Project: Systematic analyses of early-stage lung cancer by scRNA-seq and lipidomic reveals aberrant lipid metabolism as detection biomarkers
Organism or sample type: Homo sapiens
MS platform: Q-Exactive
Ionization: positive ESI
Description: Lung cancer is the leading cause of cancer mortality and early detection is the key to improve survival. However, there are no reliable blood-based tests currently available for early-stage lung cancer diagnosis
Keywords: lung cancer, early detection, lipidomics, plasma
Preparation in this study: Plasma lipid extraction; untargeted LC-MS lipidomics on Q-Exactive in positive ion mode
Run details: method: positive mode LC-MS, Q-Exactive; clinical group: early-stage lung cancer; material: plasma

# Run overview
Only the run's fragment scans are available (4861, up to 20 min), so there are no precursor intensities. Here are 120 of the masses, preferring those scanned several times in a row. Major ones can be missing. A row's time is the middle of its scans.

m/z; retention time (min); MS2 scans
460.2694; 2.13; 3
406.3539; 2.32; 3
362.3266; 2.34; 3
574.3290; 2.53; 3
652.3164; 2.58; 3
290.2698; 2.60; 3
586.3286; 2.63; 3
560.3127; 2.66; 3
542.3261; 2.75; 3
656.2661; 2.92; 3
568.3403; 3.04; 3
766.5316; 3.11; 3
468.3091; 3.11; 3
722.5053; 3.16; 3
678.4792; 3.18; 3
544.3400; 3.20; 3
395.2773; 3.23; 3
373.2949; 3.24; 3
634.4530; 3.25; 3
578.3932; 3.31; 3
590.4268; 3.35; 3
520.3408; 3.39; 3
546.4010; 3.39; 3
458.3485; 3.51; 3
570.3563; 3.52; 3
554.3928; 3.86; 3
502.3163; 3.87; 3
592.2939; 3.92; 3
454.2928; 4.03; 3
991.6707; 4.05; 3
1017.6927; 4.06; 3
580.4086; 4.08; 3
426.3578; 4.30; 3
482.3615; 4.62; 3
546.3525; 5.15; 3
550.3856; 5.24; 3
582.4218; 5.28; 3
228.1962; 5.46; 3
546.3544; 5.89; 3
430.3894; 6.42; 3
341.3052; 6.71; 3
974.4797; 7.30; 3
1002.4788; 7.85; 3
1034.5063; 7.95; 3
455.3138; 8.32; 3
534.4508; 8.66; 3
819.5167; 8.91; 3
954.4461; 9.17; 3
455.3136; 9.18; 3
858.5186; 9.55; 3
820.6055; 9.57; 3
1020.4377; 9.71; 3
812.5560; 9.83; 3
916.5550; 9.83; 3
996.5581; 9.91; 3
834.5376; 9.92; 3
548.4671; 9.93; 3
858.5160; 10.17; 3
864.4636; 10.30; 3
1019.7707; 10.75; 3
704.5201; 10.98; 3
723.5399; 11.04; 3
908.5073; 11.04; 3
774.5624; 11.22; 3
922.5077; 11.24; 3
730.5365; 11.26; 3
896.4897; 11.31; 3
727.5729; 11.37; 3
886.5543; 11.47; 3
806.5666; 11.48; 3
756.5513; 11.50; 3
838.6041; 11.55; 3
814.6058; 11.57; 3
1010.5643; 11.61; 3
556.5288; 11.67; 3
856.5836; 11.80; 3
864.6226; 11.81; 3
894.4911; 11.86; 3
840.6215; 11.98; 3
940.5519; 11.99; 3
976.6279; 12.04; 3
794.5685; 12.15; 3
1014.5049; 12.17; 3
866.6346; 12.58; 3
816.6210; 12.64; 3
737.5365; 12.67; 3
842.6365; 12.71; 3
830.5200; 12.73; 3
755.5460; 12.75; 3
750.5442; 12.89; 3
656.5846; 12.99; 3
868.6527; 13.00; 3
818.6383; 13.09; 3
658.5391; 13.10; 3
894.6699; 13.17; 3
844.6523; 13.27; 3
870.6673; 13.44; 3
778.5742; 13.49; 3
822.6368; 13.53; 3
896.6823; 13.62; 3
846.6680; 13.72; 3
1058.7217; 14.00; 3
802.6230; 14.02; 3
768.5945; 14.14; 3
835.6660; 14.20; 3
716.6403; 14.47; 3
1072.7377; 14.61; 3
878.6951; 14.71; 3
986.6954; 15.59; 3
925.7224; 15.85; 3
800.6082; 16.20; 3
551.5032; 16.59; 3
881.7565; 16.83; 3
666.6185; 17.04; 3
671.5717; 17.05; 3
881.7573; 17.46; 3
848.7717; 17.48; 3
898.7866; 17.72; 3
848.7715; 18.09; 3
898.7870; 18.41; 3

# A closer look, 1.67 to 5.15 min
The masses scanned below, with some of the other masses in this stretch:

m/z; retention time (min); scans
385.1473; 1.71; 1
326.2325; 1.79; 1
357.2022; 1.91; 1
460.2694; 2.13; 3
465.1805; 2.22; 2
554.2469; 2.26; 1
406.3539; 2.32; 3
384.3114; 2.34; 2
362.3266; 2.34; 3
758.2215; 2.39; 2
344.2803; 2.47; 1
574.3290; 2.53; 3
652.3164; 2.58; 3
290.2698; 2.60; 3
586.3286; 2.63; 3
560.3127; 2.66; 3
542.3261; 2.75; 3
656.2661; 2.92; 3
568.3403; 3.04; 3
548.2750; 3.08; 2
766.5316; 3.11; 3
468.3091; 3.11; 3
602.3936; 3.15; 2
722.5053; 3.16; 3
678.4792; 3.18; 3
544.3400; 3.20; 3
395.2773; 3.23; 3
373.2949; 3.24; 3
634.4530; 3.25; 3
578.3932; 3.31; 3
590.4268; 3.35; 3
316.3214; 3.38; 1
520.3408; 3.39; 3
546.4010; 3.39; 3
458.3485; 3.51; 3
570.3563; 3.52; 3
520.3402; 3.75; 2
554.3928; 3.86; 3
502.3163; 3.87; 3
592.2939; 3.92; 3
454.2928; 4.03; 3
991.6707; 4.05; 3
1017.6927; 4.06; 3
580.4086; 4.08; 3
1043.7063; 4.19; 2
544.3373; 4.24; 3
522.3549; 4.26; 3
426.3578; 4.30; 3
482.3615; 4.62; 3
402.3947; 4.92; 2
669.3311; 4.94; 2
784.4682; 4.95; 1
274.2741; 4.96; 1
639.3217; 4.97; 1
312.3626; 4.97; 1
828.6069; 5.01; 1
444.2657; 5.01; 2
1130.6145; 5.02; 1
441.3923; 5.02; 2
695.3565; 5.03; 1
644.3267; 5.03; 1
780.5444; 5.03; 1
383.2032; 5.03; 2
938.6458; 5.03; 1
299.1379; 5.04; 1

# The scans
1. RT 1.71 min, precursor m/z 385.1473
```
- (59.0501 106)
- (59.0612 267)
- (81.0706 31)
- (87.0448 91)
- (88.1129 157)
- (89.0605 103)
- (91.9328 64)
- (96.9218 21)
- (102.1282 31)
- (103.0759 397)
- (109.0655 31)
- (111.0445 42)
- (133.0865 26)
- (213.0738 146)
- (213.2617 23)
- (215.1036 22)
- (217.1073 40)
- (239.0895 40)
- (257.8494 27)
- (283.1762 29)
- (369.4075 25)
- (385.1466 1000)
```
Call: Likely formula C16H26O9 ([M+Na]+, ion C16H26NaO9+). Confidence 0.98. Likely class: Carboxylic acids and derivatives.
Candidates for C16H26O9 [M+Na]+, with the chance of each:
- O=C(O)CCCCC(=O)OCCOC(=O)CCCCC(=O)OCCO (in silico) (0.10)
- something else (0.90)
Annotated peaks:
- 59.0501 C3H7O+
- 81.0706 C6H9+
- 87.0448 C4H7O2+
- 89.0605 C4H9O2+
- 103.0759 C5H11O2+
- 109.0655 C7H9O+
- 111.0445 C6H7O2+
- 133.0865 C6H13O3+
- 213.0738 C8H14NaO5+
- 215.1036 C12H16NaO2+
- 239.0895 C10H16NaO5+
- 385.1466 precursor

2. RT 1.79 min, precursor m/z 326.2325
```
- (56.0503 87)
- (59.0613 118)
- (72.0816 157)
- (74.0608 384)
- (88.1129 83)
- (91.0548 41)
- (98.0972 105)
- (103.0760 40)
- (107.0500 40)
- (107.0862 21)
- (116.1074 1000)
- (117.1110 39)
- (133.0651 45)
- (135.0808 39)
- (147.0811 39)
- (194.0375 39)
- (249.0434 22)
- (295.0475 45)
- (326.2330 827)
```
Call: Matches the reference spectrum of Bisoprolol. Formula C18H31NO4, ion [M+H]+, structure CC(C)NCC(O)COc1ccc(COCCOC(C)C)cc1. Stereochemistry is not determined. Compound class: Benzene and substituted derivatives.
Annotated peaks:
- 56.0503 C3H6N+
- 72.0816 C4H10N+
- 74.0608 C3H8NO+
- 91.0548 C7H7+ benzyl/tropylium
- 98.0972 C6H12N+
- 107.0500 C7H7O+ hydroxybenzyl
- 116.1074 C6H14NO+
- 133.0651 C9H9O+
- 147.0811 C10H11O+
- 326.2330 precursor

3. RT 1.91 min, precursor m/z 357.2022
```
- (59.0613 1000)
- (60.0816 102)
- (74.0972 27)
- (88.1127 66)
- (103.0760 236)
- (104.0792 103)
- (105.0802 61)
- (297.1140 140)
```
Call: Ion formula C17H29N2O6+; adduct and structure open. Another ion of the same compound would help confirm this. Confidence 0.91.
Annotated peaks:
- 59.0613 C2H7N2+
- 60.0816 C3H10N+
- 88.1127 C5H14N+
- 103.0760 C5H11O2+

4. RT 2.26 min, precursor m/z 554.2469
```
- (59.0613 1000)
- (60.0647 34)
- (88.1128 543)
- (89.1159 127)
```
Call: Small ions: 88.1128 C5H14N+, 59.0613 C2H7N2+.

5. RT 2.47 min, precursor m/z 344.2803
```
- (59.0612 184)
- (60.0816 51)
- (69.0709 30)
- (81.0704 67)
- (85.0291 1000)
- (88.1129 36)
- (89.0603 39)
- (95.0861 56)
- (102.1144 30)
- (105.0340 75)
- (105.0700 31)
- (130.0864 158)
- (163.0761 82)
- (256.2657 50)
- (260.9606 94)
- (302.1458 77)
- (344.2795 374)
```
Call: Ion formula C19H38NO4+; adduct and structure open. Confidence 0.99. Likely class: Fatty Acyls.
Annotated peaks:
- 60.0816 C3H10N+
- 81.0704 C6H9+
- 85.0291 C4H5O2+
- 95.0861 C7H11+
- 105.0340 C7H5O+
- 130.0864 C6H12NO2+
- 163.0761 C10H11O2+
- 256.2657 C16H34NO+
- 344.2795 precursor

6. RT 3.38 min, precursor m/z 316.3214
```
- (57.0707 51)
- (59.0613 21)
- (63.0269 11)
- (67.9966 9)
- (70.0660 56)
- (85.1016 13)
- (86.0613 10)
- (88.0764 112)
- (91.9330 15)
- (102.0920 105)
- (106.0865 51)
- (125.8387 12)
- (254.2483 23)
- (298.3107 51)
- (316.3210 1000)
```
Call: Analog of 2,2'-(Tetradecylimino)diethanol (CCCCCCCCCCCCCCN(CCO)CCO); mass difference +14.0157, +CH2. So [M+H]+ of C19H41NO2. Reads as one more CH2 (methylated form or homolog). The link is tentative.
Annotated peaks:
- 57.0707 C4H9+
- 70.0660 C4H8N+
- 85.1016 C6H13+
- 86.0613 C4H8NO+
- 88.0764 C4H10NO+
- 102.0920 C5H12NO+
- 106.0865 C4H12NO2+
- 298.3107 C19H40NO+
- 316.3210 precursor

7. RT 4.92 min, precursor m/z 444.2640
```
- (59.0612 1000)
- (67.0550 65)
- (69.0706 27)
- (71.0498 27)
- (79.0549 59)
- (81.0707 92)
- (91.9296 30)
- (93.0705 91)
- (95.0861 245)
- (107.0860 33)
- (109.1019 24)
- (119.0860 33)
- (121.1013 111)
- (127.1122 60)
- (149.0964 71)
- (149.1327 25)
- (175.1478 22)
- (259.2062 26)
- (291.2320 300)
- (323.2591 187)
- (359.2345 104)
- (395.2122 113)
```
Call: Small ions: 121.1013 C9H13+, 95.0861 C7H11+, 93.0705 C7H9+, 81.0707 C6H9+, 79.0549 C6H7+, 67.0550 C5H7+, 59.0612 C2H7N2+.

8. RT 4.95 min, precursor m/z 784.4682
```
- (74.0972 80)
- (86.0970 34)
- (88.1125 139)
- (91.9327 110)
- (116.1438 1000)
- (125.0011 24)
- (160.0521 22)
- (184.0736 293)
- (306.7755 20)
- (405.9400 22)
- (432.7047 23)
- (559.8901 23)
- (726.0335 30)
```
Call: Small ions: 116.1438 C7H18N+, 88.1125 C5H14N+, 74.0972 C4H12N+.

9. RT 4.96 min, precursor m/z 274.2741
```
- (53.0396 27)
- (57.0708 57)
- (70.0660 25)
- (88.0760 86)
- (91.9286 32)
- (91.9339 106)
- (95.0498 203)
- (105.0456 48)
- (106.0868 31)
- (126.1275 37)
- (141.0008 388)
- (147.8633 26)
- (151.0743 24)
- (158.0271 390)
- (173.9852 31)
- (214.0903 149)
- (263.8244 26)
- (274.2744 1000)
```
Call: Ion formula C16H36NO2+; adduct and structure open.

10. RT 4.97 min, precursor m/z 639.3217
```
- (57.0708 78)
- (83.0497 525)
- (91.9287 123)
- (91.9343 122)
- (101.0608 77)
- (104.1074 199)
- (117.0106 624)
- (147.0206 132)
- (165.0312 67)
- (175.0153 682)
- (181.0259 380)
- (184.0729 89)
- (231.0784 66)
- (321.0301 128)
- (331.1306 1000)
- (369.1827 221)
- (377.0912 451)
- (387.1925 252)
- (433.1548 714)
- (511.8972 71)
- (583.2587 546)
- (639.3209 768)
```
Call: Neutral losses: C4H8 to 583.2587. Small ions: 104.1074 C5H14NO+, 57.0708 C4H9+. Commonly read as 104.1074 (choline), though other structures fit.

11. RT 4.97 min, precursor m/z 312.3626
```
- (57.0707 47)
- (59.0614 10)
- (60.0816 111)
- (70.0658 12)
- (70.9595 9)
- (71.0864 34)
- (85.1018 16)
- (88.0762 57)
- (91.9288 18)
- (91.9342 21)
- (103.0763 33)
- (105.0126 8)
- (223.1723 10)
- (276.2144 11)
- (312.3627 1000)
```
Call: Best ion formula, uncertain: C21H46N+. Confidence 0.75. Likely class: Organonitrogen compounds.
Candidates, with the chance of each:
- trimethyl(octadecyl)azanium, CCCCCCCCCCCCCCCCCC[N+](C)(C)C as [M]+ (0.29)
- N-ethyl-N-methyloctadecan-1-amine, CCCCCCCCCCCCCCCCCCN(C)CC as [M+H]+ (0.03)
- something else (0.68)
Annotated peaks:
- 57.0707 C4H9+
- 60.0816 C3H10N+
- 71.0864 C5H11+
- 85.1018 C6H13+
- 312.3627 precursor

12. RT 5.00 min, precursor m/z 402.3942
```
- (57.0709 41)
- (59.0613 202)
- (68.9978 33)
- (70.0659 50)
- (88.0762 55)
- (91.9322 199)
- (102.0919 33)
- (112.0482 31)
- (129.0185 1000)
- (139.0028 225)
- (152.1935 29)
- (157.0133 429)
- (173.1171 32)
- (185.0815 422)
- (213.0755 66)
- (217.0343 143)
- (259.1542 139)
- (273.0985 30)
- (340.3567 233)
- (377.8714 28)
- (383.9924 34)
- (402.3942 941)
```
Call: Small ions: 88.0762 C4H10NO+, 70.0659 C4H8N+, 59.0613 C2H7N2+.

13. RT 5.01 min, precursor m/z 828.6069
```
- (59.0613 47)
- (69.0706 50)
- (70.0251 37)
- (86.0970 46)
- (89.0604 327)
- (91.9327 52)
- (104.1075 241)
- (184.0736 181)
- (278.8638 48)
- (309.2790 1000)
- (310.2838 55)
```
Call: Ion formula C42H86NO14+; adduct and structure open. This scan alone may not settle the call. Confidence 0.91.
Annotated peaks:
- 69.0706 C5H9+
- 89.0604 C4H9O2+
- 309.2790 C20H37O2+

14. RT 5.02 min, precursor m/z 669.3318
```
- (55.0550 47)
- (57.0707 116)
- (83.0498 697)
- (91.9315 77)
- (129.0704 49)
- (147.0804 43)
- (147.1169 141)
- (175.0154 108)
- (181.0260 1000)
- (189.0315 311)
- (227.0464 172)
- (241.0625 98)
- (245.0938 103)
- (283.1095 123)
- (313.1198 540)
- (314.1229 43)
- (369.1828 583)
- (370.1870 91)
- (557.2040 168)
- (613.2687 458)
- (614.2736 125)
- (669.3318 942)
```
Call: Likely formula C34H54O9P2 ([M+H]+, ion C34H55O9P2+). Confidence 0.84.
Candidates for C34H54O9P2 [M+H]+, with the chance of each:
- COP(=O)(OCC1(CO)COP(=O)(Oc2ccc(C(C)(C)C)cc2C(C)(C)C)OC1)Oc1ccc(C(C)(C)C)cc1C(C)(C)C (in silico) (0.19)
- something else (0.81)
Annotated peaks:
- 55.0550 C4H7+
- 57.0707 C4H9+
- 83.0498 C5H7O+
- 129.0704 C10H9+
- 147.0804 C10H11O+
- 147.1169 C11H15+
- 175.0154 C6H8O4P+
- 181.0260 C5H10O5P+
- 189.0315 C7H10O4P+
- 227.0464 C10H12O4P+
- 241.0625 C11H14O4P+
- 245.0938 C11H18O4P+
- 283.1095 C14H20O4P+
- 313.1198 C15H22O5P+
- 369.1828 C19H30O5P+
- 613.2687 C30H47O9P2+
- 669.3318 precursor

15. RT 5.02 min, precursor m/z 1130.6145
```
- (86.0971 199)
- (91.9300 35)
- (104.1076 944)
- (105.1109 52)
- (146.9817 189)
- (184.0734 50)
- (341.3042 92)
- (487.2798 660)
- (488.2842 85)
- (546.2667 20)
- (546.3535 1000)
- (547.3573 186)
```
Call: Small ions: 104.1076 C5H14NO+, 86.0971 C5H12N+. Commonly read as 104.1076 (choline), though other structures fit.

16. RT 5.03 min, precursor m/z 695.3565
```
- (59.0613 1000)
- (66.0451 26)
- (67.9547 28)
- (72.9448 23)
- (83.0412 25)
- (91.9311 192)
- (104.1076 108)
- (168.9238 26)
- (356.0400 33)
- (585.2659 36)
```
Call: Best ion formula, uncertain: C35H57N2O8P2+. Another ion of the same compound would help confirm this. Confidence 0.53.
Annotated peaks:
- 59.0613 C2H7N2+
- 104.1076 C5H14NO+

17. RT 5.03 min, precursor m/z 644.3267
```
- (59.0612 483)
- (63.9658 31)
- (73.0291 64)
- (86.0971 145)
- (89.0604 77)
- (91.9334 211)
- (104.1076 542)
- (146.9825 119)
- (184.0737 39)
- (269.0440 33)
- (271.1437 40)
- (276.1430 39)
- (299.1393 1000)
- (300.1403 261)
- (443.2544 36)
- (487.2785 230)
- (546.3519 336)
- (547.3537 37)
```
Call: Neutral losses: H3PO4 to 546.3519. Small ions: 104.1076 C5H14NO+, 89.0604 C4H9O2+, 86.0971 C5H12N+, 73.0291 C3H5O2+, 59.0612 C2H7N2+. Commonly read as 104.1076 (choline), though other structures fit.

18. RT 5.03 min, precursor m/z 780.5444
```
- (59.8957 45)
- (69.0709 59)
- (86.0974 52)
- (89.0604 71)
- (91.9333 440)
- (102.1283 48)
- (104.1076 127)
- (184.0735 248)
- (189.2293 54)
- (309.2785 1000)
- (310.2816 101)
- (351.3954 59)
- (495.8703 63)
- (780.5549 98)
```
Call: Best ion formula, uncertain: C40H78NO13+. Confidence 0.58.
Candidates for C40H74O13 [M+NH4]+, with the chance of each:
- CCCCCCCCC=CCCCCCCCC(=O)OCCOCCOCCOCCOCCOCCOCCOCCOC(=O)CCCCC(=O)O (in silico) (0.16)
- something else (0.84)
Annotated peaks:
- 69.0709 C5H9+
- 89.0604 C4H9O2+
- 309.2785 C20H37O2+
- 780.5549 precursor

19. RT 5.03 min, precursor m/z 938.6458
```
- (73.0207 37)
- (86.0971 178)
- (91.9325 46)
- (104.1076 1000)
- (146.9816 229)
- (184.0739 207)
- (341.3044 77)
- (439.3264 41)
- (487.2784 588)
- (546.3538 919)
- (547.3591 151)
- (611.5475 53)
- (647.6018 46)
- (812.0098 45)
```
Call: Small ions: 104.1076 C5H14NO+, 86.0971 C5H12N+. Commonly read as 104.1076 (choline), though other structures fit.

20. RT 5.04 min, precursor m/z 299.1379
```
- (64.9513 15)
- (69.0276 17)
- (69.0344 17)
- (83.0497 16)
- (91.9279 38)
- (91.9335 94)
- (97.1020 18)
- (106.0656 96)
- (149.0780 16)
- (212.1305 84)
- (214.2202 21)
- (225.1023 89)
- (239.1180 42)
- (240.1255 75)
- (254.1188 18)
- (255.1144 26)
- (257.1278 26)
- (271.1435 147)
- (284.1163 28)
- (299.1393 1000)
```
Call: Neutral losses: CO to 271.1435, C2H2O to 257.1278, CH3NO to 254.1188, C2H4O2 to 239.1180. Small ions: 106.0656 C7H8N+, 97.1020 C7H13+, 69.0344 C4H5O+.

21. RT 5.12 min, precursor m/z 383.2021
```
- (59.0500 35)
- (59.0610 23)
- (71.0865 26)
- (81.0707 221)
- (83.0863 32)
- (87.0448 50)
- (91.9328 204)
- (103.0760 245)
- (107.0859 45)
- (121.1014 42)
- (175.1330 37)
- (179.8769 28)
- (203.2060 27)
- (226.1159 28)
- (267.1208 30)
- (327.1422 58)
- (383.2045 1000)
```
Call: Tentatively Tributyl citrate, CCCCOC(=O)CC(O)(CC(=O)OCCCC)C(=O)OCCCC (C18H32O7, [M+Na]+). Another ion of the same compound would help confirm this. Confidence 0.55.
Annotated peaks:
- 59.0500 C3H7O+
- 71.0865 C5H11+
- 81.0707 C6H9+
- 83.0863 C6H11+
- 87.0448 C4H7O2+
- 103.0760 C5H11O2+
- 107.0859 C8H11+
- 121.1014 C9H13+
- 175.1330 C9H19O3+
- 267.1208 C12H20NaO5+
- 327.1422 C14H24NaO7+
- 383.2045 precursor

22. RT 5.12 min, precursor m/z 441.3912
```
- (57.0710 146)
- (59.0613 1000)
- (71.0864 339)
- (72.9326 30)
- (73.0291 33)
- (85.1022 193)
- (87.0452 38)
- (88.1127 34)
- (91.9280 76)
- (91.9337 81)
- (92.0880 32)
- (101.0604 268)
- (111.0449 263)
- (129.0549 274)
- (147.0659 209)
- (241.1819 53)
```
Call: Likely formula C27H52O4 ([M+H]+, ion C27H53O4+). Confidence 0.90. Likely class: Fatty Acyls.
Candidates for C27H52O4 [M+H]+, with the chance of each:
- CCCCCCCCCCCCCOC(=O)CCCCC(=O)OCCCCCCCC (in silico) (0.14)
- something else (0.86)
Annotated peaks:
- 57.0710 C4H9+
- 71.0864 C5H11+
- 85.1022 C6H13+
- 101.0604 C5H9O2+
- 111.0449 C6H7O2+
- 129.0549 C6H9O3+
- 147.0659 C6H11O4+
- 241.1819 C14H25O3+

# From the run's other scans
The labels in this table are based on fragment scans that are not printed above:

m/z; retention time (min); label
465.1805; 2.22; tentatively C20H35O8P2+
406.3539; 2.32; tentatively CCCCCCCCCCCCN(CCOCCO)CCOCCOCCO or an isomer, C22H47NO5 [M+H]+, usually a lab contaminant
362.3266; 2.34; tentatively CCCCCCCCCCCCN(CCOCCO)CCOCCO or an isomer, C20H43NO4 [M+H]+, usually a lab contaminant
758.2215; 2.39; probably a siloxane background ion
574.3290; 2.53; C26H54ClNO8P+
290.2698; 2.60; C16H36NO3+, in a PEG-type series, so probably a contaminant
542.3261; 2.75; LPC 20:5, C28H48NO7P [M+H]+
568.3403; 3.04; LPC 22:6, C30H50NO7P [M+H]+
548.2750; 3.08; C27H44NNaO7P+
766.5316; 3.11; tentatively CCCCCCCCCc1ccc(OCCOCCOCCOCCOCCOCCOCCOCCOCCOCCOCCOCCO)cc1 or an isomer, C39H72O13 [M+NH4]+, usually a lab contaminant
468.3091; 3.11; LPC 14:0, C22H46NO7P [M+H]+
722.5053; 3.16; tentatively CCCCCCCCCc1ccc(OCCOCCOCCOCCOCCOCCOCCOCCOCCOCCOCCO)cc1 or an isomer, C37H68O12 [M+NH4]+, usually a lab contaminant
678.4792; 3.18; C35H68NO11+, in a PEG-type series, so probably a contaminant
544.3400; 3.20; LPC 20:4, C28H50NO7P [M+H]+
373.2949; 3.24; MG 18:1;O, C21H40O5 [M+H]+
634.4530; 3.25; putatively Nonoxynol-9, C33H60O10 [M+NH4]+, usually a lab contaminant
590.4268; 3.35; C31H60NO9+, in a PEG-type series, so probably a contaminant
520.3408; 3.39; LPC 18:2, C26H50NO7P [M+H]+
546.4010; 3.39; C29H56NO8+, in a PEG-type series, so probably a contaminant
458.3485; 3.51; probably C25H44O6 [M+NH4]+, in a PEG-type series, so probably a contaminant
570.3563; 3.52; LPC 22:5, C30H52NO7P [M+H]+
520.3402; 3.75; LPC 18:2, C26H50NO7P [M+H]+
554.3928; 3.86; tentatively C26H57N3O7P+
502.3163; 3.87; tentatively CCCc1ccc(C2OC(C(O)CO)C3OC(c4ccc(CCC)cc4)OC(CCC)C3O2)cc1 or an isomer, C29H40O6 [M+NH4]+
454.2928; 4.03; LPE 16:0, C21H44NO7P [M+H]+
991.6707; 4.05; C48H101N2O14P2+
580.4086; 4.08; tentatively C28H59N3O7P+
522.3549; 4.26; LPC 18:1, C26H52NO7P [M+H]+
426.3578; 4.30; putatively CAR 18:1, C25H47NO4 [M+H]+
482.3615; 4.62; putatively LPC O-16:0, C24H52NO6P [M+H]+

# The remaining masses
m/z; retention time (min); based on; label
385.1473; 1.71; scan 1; probably C16H26O9 [M+Na]+
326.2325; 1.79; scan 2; putatively Bisoprolol, C18H31NO4 [M+H]+
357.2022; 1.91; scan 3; probably C17H29N2O6+
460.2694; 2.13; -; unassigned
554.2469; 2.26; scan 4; unassigned
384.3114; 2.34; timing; probably [M+Na]+ of the molecule that gives 362.3266 (tentatively CCCCCCCCCCCCN(CCOCCO)CCOCCO or an isomer), usually a lab contaminant
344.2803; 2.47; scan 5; C19H38NO4+
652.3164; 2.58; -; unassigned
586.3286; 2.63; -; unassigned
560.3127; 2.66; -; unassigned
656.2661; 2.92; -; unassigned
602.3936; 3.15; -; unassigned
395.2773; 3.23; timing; probably [M+Na]+ of the molecule that gives 373.2949 (MG 18:1;O)
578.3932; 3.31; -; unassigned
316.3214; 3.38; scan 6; probably C19H41NO2 [M+H]+
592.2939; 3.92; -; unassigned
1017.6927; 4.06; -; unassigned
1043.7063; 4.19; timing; probably [2M+H]+ of the molecule that gives 522.3549 (LPC 18:1)
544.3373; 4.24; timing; probably [M+Na]+ of the molecule that gives 522.3549 (LPC 18:1)
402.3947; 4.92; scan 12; unassigned
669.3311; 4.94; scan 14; probably C34H54O9P2 [M+H]+
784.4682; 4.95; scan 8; unassigned
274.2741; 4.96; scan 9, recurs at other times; probably C16H36NO2+ (perhaps background, or a peak's tail)
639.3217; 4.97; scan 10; unassigned
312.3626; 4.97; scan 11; tentatively C21H46N+
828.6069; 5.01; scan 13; probably C42H86NO14+
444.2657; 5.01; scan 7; unassigned
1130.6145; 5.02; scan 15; unassigned
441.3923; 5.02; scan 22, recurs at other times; probably C27H52O4 [M+H]+ (perhaps background, or a peak's tail)
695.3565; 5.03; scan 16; tentatively C35H57N2O8P2+
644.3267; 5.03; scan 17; unassigned
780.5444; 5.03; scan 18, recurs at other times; tentatively C40H78NO13+ (perhaps background, or a peak's tail)
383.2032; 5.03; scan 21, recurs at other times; tentatively Tributyl citrate, C18H32O7 [M+Na]+, usually a lab contaminant (perhaps background, or a peak's tail)
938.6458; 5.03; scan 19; unassigned
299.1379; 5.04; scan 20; unassigned

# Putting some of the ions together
- At 2.34 min, 2 masses probably come from one molecule, tentatively CCCCCCCCCCCCN(CCOCCO)CCOCCO or an isomer (C20H43NO4), usually a lab contaminant: 362.3266 [M+H]+ and 384.3114 [M+Na]+.
- At 3.24 min, 2 masses probably come from one molecule, MG 18:1;O (C21H40O5): 373.2949 [M+H]+ and 395.2773 [M+Na]+.
- At 4.26 min, 3 masses probably come from one molecule, LPC 18:1 (C26H52NO7P): 522.3549 [M+H]+, 544.3373 [M+Na]+ and 1043.7063 [2M+H]+.